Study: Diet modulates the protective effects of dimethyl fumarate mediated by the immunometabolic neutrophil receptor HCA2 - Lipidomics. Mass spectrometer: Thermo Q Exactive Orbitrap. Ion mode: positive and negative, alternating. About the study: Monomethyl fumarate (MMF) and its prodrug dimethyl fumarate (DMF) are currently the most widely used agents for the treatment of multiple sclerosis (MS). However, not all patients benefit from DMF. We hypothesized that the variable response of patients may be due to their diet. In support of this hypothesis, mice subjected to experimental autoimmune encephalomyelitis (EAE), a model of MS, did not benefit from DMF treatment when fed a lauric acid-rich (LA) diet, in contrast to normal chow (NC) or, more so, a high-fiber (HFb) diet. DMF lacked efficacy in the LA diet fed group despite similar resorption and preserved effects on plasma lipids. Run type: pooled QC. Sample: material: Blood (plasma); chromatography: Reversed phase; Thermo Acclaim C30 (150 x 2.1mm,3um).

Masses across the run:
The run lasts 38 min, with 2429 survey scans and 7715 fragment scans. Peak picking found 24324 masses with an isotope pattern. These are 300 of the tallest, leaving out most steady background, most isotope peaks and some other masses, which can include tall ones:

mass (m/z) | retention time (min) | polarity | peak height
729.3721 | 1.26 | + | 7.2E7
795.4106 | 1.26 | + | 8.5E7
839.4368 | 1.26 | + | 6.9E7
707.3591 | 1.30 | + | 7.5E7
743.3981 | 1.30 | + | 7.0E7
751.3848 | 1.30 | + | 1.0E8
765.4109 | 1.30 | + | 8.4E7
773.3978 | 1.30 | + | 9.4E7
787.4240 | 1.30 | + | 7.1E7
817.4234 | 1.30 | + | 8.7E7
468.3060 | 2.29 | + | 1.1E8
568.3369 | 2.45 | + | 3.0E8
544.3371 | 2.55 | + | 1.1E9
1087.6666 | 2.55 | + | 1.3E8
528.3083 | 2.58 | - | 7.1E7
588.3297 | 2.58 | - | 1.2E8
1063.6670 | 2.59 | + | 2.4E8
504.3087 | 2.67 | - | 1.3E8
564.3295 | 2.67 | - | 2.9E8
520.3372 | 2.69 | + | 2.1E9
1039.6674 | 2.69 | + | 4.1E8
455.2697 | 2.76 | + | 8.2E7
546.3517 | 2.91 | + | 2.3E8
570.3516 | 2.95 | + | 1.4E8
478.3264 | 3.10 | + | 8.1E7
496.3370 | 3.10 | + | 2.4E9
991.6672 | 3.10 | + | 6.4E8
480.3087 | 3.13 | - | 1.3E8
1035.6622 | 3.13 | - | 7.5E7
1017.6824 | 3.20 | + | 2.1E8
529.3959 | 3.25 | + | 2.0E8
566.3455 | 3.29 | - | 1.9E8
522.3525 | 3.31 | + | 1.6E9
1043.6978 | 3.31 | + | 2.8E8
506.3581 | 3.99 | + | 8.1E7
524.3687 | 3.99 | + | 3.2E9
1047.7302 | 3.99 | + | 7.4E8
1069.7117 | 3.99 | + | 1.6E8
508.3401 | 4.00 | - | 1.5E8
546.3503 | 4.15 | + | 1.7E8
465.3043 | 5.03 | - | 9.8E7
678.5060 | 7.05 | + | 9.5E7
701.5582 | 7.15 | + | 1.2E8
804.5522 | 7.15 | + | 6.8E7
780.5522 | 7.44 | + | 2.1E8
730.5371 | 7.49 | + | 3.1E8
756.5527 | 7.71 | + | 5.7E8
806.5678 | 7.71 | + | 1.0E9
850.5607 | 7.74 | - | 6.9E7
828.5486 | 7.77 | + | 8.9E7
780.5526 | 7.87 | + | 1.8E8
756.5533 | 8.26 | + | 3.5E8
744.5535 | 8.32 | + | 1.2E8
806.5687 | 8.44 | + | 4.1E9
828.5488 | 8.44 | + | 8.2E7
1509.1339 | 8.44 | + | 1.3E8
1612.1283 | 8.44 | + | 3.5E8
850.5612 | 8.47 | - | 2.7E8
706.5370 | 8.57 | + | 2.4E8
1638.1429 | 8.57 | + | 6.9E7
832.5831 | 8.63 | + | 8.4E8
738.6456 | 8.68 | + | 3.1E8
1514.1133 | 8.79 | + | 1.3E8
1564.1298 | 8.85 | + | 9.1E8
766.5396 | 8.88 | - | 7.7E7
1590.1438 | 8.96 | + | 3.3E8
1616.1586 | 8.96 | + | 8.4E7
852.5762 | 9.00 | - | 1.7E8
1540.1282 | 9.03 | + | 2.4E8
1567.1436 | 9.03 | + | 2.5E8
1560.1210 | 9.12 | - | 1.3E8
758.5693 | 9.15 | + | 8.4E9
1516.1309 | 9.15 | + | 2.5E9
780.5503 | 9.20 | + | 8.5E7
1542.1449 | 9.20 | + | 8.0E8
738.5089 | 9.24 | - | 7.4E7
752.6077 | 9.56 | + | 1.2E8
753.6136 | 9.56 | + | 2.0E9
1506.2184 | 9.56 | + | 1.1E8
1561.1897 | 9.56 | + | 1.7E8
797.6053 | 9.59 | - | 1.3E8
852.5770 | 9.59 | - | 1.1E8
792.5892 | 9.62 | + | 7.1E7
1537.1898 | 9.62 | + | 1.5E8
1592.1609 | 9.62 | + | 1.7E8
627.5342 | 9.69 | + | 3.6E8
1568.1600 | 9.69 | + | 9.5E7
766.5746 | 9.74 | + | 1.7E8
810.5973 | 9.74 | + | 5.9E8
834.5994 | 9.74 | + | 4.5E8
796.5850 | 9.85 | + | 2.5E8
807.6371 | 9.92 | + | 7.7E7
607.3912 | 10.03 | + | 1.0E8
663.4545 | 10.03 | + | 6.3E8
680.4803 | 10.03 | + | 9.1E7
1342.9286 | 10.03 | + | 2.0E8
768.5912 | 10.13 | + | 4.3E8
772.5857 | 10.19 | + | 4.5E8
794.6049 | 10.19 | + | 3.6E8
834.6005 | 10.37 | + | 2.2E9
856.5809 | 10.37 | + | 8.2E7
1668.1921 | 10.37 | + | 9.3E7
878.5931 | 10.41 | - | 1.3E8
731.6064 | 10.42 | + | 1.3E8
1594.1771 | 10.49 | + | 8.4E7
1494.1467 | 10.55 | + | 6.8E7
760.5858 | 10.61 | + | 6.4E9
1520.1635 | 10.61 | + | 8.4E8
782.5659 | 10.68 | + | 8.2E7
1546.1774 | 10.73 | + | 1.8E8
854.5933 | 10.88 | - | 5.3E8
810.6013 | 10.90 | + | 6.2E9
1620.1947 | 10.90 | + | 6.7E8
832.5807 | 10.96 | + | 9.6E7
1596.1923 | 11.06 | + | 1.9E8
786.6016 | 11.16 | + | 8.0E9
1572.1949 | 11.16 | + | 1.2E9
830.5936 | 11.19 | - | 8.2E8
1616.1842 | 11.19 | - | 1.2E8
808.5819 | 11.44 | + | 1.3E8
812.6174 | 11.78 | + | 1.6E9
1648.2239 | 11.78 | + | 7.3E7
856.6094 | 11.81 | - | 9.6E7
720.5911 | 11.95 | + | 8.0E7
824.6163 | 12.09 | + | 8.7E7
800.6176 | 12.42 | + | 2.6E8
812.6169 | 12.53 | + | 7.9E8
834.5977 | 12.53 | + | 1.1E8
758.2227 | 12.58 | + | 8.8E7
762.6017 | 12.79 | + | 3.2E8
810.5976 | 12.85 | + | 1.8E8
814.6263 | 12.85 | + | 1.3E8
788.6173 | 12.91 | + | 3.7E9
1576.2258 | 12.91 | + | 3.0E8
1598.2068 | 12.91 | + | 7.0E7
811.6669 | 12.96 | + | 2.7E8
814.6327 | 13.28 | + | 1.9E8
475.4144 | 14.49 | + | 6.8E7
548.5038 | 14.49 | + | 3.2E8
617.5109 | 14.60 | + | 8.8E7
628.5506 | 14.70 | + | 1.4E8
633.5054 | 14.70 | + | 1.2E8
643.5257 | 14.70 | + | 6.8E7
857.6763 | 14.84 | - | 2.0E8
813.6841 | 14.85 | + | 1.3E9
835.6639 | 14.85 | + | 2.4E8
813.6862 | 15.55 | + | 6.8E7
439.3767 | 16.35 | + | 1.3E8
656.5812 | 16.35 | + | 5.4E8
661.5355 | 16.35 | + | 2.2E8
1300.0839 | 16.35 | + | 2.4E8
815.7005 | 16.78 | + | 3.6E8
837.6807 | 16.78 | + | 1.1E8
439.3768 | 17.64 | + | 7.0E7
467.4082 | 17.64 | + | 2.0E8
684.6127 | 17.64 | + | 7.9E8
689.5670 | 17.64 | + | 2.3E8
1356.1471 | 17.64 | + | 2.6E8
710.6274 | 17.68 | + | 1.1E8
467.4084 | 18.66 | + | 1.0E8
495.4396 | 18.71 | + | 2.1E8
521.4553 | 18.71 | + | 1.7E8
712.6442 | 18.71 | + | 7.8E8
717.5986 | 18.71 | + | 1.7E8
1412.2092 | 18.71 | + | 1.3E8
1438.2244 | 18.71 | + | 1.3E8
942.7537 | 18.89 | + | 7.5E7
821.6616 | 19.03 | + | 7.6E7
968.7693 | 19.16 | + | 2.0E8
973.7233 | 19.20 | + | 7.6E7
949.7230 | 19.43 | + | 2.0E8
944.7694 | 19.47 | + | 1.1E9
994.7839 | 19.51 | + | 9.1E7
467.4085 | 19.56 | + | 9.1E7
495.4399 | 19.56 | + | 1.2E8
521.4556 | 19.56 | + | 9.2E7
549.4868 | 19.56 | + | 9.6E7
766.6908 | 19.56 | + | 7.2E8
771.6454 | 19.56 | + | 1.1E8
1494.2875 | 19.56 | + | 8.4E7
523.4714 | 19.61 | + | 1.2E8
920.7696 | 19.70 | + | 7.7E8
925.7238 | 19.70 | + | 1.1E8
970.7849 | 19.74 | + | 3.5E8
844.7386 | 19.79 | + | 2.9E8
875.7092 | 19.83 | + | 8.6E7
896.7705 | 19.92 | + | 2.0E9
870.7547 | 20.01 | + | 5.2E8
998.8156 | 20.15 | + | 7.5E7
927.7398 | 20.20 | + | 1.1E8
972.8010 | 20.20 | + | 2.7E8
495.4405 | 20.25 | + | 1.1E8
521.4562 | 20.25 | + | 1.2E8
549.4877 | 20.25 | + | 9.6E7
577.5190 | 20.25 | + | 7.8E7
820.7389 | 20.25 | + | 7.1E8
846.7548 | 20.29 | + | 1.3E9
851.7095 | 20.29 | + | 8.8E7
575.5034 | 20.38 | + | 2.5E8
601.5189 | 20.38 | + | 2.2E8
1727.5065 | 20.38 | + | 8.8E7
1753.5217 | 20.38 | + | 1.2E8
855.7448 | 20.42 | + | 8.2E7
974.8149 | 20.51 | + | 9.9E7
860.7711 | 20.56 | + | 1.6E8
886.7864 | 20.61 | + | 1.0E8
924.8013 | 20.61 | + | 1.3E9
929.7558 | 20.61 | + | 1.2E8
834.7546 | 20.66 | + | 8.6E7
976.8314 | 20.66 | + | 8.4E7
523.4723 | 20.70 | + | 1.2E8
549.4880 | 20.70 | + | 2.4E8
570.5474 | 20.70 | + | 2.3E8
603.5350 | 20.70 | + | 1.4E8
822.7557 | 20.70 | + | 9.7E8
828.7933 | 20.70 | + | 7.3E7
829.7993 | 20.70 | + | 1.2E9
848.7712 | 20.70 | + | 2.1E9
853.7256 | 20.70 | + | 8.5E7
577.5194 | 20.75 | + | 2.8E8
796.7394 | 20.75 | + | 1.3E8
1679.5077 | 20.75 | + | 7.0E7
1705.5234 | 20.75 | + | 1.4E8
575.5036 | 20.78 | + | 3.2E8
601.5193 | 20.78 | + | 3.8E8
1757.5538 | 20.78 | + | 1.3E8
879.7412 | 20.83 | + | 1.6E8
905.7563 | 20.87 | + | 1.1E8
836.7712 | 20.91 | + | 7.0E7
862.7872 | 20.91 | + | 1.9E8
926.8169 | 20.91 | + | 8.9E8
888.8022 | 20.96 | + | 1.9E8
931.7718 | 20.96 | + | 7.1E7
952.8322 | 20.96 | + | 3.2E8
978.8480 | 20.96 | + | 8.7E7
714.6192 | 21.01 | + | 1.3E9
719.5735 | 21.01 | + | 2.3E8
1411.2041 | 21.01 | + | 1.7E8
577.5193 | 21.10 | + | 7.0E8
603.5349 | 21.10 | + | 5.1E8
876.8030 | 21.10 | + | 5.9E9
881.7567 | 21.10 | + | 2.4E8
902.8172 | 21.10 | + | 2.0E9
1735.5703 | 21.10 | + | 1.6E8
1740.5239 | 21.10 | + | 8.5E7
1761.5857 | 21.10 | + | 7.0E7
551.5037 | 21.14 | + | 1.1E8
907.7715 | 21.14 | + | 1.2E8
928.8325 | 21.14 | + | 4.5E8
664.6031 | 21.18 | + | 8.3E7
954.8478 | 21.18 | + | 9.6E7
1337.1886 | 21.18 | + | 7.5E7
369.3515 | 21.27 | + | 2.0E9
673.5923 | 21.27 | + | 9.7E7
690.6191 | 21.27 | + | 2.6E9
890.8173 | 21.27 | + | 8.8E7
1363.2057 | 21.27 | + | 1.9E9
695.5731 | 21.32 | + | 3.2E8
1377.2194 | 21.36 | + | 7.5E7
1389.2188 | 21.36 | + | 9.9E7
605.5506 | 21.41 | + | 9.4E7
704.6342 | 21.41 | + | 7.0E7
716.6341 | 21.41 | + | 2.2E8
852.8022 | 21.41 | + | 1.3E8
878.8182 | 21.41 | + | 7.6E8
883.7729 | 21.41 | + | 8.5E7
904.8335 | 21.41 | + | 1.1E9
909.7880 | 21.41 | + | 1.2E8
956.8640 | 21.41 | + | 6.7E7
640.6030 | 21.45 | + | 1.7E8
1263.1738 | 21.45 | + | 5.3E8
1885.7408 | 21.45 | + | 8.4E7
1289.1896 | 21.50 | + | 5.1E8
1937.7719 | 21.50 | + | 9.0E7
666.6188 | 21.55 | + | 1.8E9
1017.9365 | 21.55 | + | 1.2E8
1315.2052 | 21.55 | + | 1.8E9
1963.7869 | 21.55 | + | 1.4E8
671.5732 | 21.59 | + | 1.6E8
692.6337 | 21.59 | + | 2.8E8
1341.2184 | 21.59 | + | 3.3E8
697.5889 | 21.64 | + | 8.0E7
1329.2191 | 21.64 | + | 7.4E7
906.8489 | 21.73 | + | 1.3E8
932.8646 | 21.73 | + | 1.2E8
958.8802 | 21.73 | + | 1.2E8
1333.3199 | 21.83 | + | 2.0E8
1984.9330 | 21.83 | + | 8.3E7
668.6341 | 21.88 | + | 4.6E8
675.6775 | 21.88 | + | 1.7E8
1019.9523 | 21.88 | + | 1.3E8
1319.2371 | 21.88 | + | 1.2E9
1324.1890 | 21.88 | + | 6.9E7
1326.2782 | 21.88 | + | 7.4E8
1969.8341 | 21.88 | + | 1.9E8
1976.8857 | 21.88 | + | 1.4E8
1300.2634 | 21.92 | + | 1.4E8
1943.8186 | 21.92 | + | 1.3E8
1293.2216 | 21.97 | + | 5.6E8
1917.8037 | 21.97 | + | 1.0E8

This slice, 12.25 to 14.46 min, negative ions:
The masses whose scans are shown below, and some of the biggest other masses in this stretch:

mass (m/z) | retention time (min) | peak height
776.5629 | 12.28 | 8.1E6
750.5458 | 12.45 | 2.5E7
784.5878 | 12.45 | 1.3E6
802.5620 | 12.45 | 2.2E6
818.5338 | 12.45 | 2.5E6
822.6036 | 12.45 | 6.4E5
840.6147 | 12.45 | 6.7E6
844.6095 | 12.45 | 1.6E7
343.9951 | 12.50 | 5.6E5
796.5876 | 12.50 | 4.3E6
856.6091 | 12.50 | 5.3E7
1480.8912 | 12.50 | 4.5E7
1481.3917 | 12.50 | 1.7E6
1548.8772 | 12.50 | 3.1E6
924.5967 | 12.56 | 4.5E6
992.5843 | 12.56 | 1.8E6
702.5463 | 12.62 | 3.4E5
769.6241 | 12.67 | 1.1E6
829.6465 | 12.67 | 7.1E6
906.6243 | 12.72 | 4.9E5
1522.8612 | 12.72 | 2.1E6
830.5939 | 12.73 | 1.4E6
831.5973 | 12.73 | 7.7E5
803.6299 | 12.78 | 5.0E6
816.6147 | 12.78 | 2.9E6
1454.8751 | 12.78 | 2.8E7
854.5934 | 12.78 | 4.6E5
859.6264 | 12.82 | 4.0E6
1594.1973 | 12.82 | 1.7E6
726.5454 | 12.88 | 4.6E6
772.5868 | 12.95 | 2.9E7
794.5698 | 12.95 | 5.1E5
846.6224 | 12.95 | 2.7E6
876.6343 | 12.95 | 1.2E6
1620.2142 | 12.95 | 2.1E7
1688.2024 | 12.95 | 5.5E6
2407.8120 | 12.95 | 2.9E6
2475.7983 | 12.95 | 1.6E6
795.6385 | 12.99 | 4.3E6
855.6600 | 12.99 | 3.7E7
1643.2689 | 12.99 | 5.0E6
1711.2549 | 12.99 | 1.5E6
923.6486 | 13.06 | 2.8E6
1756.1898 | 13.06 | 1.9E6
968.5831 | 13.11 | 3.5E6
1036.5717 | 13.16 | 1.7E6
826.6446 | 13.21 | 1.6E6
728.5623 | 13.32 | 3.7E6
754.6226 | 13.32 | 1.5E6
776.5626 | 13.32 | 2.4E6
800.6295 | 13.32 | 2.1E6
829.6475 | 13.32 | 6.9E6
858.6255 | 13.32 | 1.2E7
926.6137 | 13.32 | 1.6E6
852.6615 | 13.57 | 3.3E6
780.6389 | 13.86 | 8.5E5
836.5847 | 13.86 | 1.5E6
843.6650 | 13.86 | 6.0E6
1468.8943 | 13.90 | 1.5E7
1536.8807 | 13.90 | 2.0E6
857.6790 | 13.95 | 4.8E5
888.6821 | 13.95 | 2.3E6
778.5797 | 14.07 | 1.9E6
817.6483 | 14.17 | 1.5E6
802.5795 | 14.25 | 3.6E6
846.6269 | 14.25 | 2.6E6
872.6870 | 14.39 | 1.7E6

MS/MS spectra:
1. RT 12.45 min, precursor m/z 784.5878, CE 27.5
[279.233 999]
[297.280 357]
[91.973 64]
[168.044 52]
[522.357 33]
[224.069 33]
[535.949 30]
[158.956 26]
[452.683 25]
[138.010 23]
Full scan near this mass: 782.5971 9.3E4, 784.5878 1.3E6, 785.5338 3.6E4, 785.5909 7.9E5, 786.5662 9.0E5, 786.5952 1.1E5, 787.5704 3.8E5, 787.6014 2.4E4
Likely formula C44H84NO8P ([M-H]-, ion C44H83NO8P-). Class: Glycerophospholipids.
Peak formulas, by exact mass:
  168.044 = C4H11NO4P-
  279.233 = C18H31O2-
  297.280 = C19H37O2-

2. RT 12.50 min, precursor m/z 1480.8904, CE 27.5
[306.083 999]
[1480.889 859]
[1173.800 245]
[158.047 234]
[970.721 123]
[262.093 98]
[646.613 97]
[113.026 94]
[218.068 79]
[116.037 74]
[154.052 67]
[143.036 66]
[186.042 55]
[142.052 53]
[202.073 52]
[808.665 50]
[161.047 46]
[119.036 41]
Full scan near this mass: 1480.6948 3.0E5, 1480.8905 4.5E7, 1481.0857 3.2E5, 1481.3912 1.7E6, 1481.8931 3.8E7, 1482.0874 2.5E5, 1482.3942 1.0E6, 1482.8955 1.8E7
Ion formula probably C73H130N3O27-.
Peak formulas, by exact mass:
  113.026 = C5H5O3-
  116.037 = C4H6NO3-
  119.036 = C4H7O4-
  142.052 = C6H8NO3-
  143.036 = C6H7O4-
  154.052 = C7H8NO3-
  158.047 = C6H8NO4-
  161.047 = C6H9O5-
  186.042 = C7H8NO5-
  202.073 = C8H12NO5-
  218.068 = C8H12NO6-
  262.093 = C10H16NO7-
  306.083 = C11H16NO9-
  1480.889 = precursor

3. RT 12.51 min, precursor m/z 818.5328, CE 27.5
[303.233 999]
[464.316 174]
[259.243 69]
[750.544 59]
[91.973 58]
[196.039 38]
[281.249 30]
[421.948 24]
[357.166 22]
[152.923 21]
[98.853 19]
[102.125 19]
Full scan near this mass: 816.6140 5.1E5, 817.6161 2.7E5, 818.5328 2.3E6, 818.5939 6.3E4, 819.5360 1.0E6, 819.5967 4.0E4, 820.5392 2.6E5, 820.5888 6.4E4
[M-H+HCOONa]- of PE O-38:5, C43H78NO7P. Another ion of the same compound would help confirm this.

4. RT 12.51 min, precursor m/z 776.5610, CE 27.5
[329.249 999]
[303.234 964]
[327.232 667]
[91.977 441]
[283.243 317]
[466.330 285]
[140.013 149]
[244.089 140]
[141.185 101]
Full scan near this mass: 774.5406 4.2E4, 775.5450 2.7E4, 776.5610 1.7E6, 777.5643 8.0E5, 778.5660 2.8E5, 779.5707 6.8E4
[M-H]- of PE O-40:6, C45H80NO7P.
Peak formulas, by exact mass:
  140.013 = C2H7NO4P-
  283.243 = C21H31-
  303.234 = C20H31O2-
  329.249 = C22H33O2-
  466.330 = C23H49NO6P-

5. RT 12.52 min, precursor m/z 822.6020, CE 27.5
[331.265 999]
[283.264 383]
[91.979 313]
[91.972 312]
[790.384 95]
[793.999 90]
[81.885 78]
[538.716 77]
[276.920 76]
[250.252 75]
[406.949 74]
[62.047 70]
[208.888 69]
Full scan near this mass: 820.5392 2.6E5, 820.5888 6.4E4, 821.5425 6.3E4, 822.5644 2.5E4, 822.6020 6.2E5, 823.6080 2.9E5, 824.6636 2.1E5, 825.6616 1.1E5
Likely formula C47H86NO8P ([M-H]-, ion C47H85NO8P-). Class: Glycerophospholipids. A better scan would help confirm this.
Peak formulas, by exact mass:
  283.264 = C18H35O2-
  331.265 = C22H35O2-
Possible structures for C47H86NO8P [M-H]- (probability):
  CCCCCC=CCC=CCC=CCC=CCCCCCC(=O)OC(COC(=O)CCCCCCCCCCCCCCCCC)COP(=O)(O)OCCN(C)C, p=16%
  CCCCCC=CCC=CCC=CCC=CCCCCCC(=O)OCC(COP(=O)(O)OCCN(C)C)OC(=O)CCCCCCCCCCCCCCCCC, p=8%
  CCCCCC=CCC=CCC=CCCCCCCC(=O)OCC(COP(=O)(O)OCCN(C)C)OC(=O)CCCCCCCCCC=CCCCCCCCC, p=4%
  none of these, p=72%

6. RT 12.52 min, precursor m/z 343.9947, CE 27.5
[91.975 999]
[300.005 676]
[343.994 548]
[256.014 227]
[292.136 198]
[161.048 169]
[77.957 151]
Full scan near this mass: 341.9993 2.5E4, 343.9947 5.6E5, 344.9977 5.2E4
Neutral losses: CO2 to 300.005. Formula: undetermined. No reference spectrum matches.

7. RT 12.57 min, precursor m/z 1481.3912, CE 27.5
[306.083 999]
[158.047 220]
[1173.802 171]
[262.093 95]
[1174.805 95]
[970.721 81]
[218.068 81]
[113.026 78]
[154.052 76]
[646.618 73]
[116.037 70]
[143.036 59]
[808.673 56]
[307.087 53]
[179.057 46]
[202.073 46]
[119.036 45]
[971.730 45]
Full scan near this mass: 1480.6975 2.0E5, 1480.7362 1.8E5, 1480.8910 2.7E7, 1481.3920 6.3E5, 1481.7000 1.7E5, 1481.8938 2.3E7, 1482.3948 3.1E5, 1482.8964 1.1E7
Low-mass fragments fit 154.052 C7H8NO3-, 113.026 C5H5O3-. Formula: undetermined. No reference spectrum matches.

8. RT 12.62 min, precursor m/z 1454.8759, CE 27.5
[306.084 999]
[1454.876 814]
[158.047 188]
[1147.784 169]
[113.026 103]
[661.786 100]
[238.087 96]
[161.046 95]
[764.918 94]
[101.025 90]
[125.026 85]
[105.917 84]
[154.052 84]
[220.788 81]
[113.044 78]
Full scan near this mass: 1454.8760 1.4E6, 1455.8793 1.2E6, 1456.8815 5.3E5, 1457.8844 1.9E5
[M-H]- of C71H129N3O27; a weak lead is CCCCCCCCCCCCCC=CC(O)C(COC1OC(CO)C(OC2OC(CO)C(OC3OC(CO)C(O)C(O)C3NC(C)=O)C(OC3(C(=O)O)CC(O)C(NC(=O)CO)C(C(O)C(O)CO)O3)C2O)C(O)C1O)NC(=O)CCCCCCCCCCCCCCCCCCCCC or something close to it. Class: Sphingolipids. A better scan would help confirm this.
Peak formulas, by exact mass:
  101.025 = C4H5O3-
  125.026 = C6H5O3-
  154.052 = C7H8NO3-
  158.047 = C6H8NO4-
  161.046 = C6H9O5-
  238.087 = C15H12NO2-
  306.084 = C11H16NO9-
  1454.876 = precursor
Possible structures for C71H129N3O27 [M-H]- (probability):
  CCCCCCCCCCCCCC=CC(O)C(COC1OC(CO)C(OC2OC(CO)C(OC3OC(CO)C(O)C(O)C3NC(C)=O)C(OC3(C(=O)O)CC(O)C(NC(=O)CO)C(C(O)C(O)CO)O3)C2O)C(O)C1O)NC(=O)CCCCCCCCCCCCCCCCCCCCC, p=12%
  none of these, p=88%

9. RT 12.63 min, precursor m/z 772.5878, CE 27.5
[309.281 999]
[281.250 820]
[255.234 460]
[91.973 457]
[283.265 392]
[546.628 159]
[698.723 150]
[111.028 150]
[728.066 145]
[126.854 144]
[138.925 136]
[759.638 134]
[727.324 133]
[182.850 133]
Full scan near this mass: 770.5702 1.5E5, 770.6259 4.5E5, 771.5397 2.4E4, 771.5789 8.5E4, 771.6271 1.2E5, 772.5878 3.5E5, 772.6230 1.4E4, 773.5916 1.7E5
Likely the lipid PE 38:1 (C43H84NO8P, [M-H]-). A better scan would help confirm this.
Peak formulas, by exact mass:
  255.234 = C16H31O2-
  281.250 = C18H33O2-
  283.265 = C18H35O2-
  309.281 = C20H37O2-

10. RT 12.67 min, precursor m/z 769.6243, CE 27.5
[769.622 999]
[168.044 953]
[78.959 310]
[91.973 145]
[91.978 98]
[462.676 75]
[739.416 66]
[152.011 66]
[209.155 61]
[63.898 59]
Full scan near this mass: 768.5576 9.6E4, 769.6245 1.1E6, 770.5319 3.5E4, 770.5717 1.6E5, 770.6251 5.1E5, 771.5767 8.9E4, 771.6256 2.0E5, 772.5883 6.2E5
Tentatively the lipid SM 39:2;O2 (C44H87N2O6P, [M-H]-).
Peak formulas, by exact mass:
  78.959 = O3P-
  168.044 = C4H11NO4P-
  209.155 = C13H21O2-
  769.622 = precursor

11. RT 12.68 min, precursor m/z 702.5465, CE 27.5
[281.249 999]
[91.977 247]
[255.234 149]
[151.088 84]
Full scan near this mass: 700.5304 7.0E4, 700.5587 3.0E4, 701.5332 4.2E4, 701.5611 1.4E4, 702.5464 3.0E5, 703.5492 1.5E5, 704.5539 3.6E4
Likely the lipid PE O-34:1 (C39H78NO7P, [M-H]-). A better scan would help confirm this.
Peak formulas, by exact mass:
  255.234 = C16H31O2-
  281.249 = C18H33O2-

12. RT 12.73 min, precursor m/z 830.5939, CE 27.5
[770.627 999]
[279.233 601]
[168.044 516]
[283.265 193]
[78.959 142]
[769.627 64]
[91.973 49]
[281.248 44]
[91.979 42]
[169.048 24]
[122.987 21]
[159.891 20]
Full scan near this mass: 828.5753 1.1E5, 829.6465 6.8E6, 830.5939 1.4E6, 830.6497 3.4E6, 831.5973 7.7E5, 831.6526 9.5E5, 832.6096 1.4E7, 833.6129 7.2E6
The ion is C45H85NO10P-. Class: Glycerophospholipids. The spectrum may be mixed.
Peak formulas, by exact mass:
  78.959 = O3P-
  168.044 = C4H11NO4P-
  279.233 = C18H31O2-
  281.248 = C18H33O2-
  283.265 = C18H35O2-

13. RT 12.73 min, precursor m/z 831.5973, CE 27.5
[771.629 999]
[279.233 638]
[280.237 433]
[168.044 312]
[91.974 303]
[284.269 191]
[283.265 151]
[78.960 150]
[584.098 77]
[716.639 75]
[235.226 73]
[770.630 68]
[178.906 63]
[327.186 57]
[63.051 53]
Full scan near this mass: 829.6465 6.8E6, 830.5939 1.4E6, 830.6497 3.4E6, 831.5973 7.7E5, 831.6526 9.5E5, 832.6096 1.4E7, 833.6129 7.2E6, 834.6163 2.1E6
The ion is C45H85NO10P-. The selected precursor is its M+1 isotope peak. The spectrum may be mixed.

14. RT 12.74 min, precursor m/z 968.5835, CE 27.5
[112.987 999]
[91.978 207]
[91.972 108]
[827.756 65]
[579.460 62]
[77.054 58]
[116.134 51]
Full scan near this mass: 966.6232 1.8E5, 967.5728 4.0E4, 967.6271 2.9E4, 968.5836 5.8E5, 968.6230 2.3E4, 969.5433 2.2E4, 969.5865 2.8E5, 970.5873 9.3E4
Ion formula probably C49H86F3NO12P-. Another ion of the same compound would help confirm this.
Peak formulas, by exact mass:
  112.987 = C2F3O2-

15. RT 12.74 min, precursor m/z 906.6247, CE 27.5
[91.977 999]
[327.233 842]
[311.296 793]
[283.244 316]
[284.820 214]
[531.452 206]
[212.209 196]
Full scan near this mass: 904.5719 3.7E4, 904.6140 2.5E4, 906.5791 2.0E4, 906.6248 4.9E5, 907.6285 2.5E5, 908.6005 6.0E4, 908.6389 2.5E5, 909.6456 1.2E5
Ion formula probably C51H89NO10P-.
Peak formulas, by exact mass:
  283.244 = C21H31-
  311.296 = C20H39O2-

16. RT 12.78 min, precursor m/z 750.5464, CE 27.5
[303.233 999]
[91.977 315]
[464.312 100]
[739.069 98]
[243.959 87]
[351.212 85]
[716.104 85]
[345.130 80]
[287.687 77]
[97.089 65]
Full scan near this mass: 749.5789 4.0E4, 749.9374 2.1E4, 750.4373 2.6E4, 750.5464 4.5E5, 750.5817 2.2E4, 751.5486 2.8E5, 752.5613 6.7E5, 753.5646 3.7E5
This mass peaks at the same time as that of scan 3, and the two masses fit one molecule, C43H78NO7P, as [M-H+HCOONa]- there and [M-H]- here. The ion is then C43H77NO7P-.
Peak formulas, by exact mass:
  303.233 = C20H31O2-

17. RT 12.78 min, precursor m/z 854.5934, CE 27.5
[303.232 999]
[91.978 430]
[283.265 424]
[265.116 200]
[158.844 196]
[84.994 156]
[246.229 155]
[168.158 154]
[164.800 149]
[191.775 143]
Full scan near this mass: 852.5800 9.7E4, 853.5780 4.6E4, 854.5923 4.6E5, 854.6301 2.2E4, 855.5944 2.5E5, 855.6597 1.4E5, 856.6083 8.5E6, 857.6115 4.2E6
Likely the lipid PC 38:4 (C46H84NO8P, [M+HCOO]-). A better scan would help confirm this.
Peak formulas, by exact mass:
  84.994 = C3HO3-
  283.265 = C18H35O2-
  303.232 = C20H31O2-

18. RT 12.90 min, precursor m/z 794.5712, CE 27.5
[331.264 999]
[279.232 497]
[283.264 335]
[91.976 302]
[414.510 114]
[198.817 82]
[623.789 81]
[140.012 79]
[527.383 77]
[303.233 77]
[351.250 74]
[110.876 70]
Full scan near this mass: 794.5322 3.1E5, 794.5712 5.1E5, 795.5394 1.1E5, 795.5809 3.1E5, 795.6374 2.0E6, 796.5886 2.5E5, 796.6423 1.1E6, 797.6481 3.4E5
This mass peaks at the same time as that of scan 9, and together they fit one molecule, C43H84NO8P, as [M-H]- there and [M+Na-2H]- here. Going by this scan only: phosphatidylethanolamine; PE 18:0_22:4; C45H82NO8P; [M-H]-.
Peak formulas, by exact mass:
  140.012 = C2H7NO4P-
  279.232 = C18H31O2-
  283.264 = C18H35O2-
  303.233 = C20H31O2-
  331.264 = C22H35O2-

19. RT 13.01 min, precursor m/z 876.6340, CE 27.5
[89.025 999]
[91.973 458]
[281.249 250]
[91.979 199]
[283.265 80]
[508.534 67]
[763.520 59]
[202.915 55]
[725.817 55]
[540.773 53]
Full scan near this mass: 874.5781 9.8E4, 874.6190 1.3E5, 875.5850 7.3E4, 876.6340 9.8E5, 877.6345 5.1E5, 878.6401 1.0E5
The ion is C47H91NO11P-. Another ion of the same compound would help confirm this.
Peak formulas, by exact mass:
  89.025 = C3H5O3-
  281.249 = C18H33O2-
  283.265 = C18H35O2-
  763.520 = C40H76O11P-

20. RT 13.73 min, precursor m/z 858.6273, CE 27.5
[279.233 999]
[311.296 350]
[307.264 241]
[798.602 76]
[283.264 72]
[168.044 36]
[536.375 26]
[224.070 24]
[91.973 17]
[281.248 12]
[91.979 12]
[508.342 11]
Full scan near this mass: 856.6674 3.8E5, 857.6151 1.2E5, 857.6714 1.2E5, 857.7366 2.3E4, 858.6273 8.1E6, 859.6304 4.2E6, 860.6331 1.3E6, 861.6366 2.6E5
PC 18:2_20:0, C46H88NO8P, [M+HCOO]-; phosphatidylcholine by its class-specific fragments.
Peak formulas, by exact mass:
  279.233 = C18H31O2-
  283.264 = C18H35O2-
  307.264 = C20H35O2-
  311.296 = C20H39O2-
  798.602 = C45H85NO8P-

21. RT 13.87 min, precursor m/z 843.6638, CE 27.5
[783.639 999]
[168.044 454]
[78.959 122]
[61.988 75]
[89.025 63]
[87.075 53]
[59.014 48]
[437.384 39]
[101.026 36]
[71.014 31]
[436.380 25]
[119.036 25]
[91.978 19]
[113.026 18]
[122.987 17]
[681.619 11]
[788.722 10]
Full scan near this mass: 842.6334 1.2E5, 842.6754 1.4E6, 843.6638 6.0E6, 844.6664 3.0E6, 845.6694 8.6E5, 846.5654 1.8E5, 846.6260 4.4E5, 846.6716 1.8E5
Fragments are those of a sphingomyelin. Mass fits SM 41:2;O2, C46H91N2O6P, as [M+HCOO]-.
Peak formulas, by exact mass:
  59.014 = C2H3O2-
  78.959 = O3P-
  89.025 = C3H5O3-
  168.044 = C4H11NO4P-
  783.639 = C45H88N2O6P-

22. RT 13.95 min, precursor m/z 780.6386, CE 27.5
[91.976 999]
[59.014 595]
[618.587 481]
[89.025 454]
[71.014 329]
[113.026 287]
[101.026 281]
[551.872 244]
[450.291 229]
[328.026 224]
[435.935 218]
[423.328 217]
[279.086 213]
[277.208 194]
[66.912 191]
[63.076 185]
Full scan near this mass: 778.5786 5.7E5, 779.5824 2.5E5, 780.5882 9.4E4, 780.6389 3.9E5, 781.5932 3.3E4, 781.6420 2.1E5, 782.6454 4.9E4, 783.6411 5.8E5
Likely formula C46H87NO8 ([M-H]-, ion C46H86NO8-). Class: Sphingolipids.
Peak formulas, by exact mass:
  59.014 = C2H3O2-
  71.014 = C3H3O2-
  89.025 = C3H5O3-
  101.026 = C4H5O3-
  113.026 = C5H5O3-
  423.328 = C29H43O2-
  618.587 = C40H76NO3-

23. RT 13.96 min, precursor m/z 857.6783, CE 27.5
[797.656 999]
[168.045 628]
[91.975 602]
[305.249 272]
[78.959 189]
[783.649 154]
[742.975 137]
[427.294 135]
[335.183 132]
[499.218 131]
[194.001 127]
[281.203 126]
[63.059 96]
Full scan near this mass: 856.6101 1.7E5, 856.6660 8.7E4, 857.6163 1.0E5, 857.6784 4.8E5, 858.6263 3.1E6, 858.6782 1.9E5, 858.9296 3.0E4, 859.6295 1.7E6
[M+HCOO]- of SM 42:2;O2, C47H93N2O6P (rule-based lipid annotation). Sum composition; the individual chains are not resolved.
Peak formulas, by exact mass:
  78.959 = O3P-
  168.045 = C4H11NO4P-
  194.001 = C8H5NO3P-
  305.249 = C20H33O2-
  427.294 = C19H44N2O6P-
  797.656 = C46H90N2O6P-

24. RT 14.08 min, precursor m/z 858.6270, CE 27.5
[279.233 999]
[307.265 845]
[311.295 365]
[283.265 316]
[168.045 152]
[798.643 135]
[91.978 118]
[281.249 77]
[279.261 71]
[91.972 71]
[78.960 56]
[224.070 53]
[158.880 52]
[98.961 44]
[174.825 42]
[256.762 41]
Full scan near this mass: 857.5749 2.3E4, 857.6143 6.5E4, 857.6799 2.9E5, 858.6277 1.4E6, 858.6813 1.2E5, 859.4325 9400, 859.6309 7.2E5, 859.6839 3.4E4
[M+HCOO]- of PC 38:2, C46H88NO8P.
Peak formulas, by exact mass:
  78.960 = O3P-
  224.070 = C7H15NO5P-
  279.233 = C18H31O2-
  281.249 = C18H33O2-
  283.265 = C18H35O2-
  307.265 = C20H35O2-
  311.295 = C20H39O2-

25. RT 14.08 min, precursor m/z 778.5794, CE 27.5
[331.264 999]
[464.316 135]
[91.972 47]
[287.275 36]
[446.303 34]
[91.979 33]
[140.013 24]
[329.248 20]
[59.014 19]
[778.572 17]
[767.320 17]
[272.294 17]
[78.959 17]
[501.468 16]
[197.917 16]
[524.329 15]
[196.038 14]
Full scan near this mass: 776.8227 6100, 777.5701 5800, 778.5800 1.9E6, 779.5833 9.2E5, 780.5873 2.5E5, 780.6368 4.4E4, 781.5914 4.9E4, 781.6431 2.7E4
[M-H]- of PE O-40:5, C45H82NO7P.
Peak formulas, by exact mass:
  331.264 = C22H35O2-
  464.316 = C23H47NO6P-
  778.572 = precursor

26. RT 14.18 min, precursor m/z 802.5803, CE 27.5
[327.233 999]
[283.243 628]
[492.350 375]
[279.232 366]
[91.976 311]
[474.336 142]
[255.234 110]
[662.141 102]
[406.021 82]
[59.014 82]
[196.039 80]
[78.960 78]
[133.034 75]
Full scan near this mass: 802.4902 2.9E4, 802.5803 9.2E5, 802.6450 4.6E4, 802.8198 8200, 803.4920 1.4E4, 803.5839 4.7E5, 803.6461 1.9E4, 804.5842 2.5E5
Likely formula C47H82NO7P ([M-H]-, ion C47H81NO7P-). Class: Glycerophospholipids.
Peak formulas, by exact mass:
  59.014 = C2H3O2-
  78.960 = O3P-
  196.039 = C5H11NO5P-
  255.234 = C16H31O2-
  279.232 = C18H31O2-
  283.243 = C21H31-
  474.336 = C25H49NO5P-

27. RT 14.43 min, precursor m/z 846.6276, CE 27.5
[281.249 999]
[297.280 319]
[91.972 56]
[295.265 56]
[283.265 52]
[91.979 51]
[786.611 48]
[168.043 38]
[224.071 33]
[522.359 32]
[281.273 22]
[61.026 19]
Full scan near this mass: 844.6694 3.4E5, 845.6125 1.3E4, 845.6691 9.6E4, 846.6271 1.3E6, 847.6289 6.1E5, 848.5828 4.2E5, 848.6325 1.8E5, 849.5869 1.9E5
phosphatidylcholine; PC 18:1_19:0; C45H88NO8P; [M+HCOO]-. Chain lengths come from the fragments; sn-positions and double-bond positions are open.
Peak formulas, by exact mass:
  281.249 = C18H33O2-
  283.265 = C18H35O2-
  295.265 = C19H35O2-
  297.280 = C19H37O2-

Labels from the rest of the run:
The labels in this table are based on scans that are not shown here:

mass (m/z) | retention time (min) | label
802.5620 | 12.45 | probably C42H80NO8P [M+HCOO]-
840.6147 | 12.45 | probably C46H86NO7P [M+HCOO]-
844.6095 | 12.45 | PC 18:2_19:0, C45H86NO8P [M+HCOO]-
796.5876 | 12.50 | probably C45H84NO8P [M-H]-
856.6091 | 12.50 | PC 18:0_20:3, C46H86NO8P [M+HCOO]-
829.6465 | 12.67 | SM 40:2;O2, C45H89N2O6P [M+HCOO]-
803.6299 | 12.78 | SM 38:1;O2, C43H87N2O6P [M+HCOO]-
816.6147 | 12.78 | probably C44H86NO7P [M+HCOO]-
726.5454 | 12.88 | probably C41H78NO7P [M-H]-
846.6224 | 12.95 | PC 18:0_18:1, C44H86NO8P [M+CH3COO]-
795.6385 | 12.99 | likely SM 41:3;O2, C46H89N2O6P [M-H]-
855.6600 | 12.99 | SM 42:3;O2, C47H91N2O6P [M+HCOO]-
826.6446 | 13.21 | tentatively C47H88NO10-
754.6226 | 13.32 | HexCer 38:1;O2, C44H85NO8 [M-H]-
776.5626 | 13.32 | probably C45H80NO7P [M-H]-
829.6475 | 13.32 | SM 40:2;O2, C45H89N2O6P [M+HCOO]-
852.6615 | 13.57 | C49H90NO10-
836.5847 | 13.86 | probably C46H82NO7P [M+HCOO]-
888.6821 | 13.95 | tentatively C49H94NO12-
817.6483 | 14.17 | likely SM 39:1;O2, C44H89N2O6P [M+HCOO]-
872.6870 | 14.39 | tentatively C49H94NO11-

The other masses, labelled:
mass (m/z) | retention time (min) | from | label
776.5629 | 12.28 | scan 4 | PE O-40:6, C45H80NO7P [M-H]-
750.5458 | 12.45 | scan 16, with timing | probably [M-H]- of the molecule that gives 818.5338 (likely PE O-38:5)
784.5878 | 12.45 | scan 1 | probably C44H84NO8P [M-H]-
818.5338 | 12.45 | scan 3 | likely PE O-38:5, C43H78NO7P [M-H+HCOONa]-
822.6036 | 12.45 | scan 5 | probably C47H86NO8P [M-H]-
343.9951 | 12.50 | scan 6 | unlabelled
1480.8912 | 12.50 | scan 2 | tentatively C73H130N3O27-
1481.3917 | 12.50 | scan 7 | unlabelled
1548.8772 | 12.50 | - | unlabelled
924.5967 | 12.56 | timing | probably [M+HCOO+HCOONa]- of the molecule that gives 856.6091 (PC 18:0_20:3)
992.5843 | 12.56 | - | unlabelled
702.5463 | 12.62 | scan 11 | likely PE O-34:1, C39H78NO7P [M-H]-
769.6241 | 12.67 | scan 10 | tentatively SM 39:2;O2, C44H87N2O6P [M-H]-
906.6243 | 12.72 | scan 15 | tentatively C51H89NO10P-
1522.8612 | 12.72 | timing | probably [M-H+HCOONa]- of the molecule that gives 1454.8751 (C71H129N3O27)
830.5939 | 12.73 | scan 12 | C45H85NO10P- (the spectrum may be mixed)
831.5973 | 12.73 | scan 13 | perhaps an isotope peak of C45H85NO10P-
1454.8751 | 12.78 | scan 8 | tentatively CCCCCCCCCCCCCC=CC(O)C(COC1OC(CO)C(OC2OC(CO)C(OC3OC(CO)C(O)C(O)C3NC(C)=O)C(OC3(C(=O)O)CC(O)C(NC(=O)CO)C(C(O)C(O)CO)O3)C2O)C(O)C1O)NC(=O)CCCCCCCCCCCCCCCCCCCCC or an isomer, C71H129N3O27 [M-H]-
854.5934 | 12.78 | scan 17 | likely PC 38:4, C46H84NO8P [M+HCOO]-
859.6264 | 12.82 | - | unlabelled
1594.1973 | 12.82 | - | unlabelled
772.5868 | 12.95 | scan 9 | likely PE 38:1, C43H84NO8P [M-H]-
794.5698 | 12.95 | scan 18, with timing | PE 18:0_22:4, C45H82NO8P [M-H]-, though it may just be [M+Na-2H]- of the molecule that gives 772.5868 (likely PE 38:1)
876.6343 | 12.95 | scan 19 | probably C47H91NO11P-
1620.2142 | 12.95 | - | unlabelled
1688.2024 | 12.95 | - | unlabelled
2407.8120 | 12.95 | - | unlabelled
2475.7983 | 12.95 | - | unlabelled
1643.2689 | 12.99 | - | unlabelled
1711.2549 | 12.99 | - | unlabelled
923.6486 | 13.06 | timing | probably [M+HCOO+HCOONa]- of the molecule that gives 855.6600 (SM 42:3;O2)
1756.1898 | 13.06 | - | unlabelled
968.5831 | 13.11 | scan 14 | tentatively C49H86F3NO12P-
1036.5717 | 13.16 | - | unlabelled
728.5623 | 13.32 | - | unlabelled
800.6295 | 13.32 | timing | probably [M+HCOO]- of the molecule that gives 754.6226 (HexCer 38:1;O2)
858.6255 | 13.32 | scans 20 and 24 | PC 18:2_20:0, C46H88NO8P [M+HCOO]-
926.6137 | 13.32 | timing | probably [M+HCOO+HCOONa]- of the molecule that gives 858.6255 (PC 18:2_20:0)
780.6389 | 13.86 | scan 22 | probably C46H87NO8 [M-H]-
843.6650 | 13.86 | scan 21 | SM 41:2;O2, C46H91N2O6P [M+HCOO]-
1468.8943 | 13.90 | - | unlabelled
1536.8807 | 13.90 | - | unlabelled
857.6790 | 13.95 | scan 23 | SM 42:2;O2, C47H93N2O6P [M+HCOO]-
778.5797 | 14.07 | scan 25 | PE O-40:5, C45H82NO7P [M-H]-
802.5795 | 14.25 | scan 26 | probably C47H82NO7P [M-H]-
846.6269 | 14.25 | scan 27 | PC 18:1_19:0, C45H88NO8P [M+HCOO]-

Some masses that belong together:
- At 12.45 min, 2 masses probably come from one molecule, likely PE O-38:5 (C43H78NO7P): 818.5338 [M-H+HCOONa]- and 750.5458 [M-H]-.
- At 12.50 min, 2 masses probably come from one molecule, PC 18:0_20:3 (C46H86NO8P): 856.6091 [M+HCOO]- and 924.5967 [M+HCOO+HCOONa]-.
- At 12.78 min, 2 masses probably come from one molecule, tentatively CCCCCCCCCCCCCC=CC(O)C(COC1OC(CO)C(OC2OC(CO)C(OC3OC(CO)C(O)C(O)C3NC(C)=O)C(OC3(C(=O)O)CC(O)C(NC(=O)CO)C(C(O)C(O)CO)O3)C2O)C(O)C1O)NC(=O)CCCCCCCCCCCCCCCCCCCCC or an isomer (C71H129N3O27): 1454.8751 [M-H]- and 1522.8612 [M-H+HCOONa]-.
- At 12.99 min, 2 masses probably come from one molecule, SM 42:3;O2 (C47H91N2O6P): 855.6600 [M+HCOO]- and 923.6486 [M+HCOO+HCOONa]-.
- At 13.32 min, 2 masses probably come from one molecule, PC 18:2_20:0 (C46H88NO8P): 858.6255 [M+HCOO]- and 926.6137 [M+HCOO+HCOONa]-.
- At 13.32 min, 2 masses probably come from one molecule, HexCer 38:1;O2 (C44H85NO8): 754.6226 [M-H]- and 800.6295 [M+HCOO]-.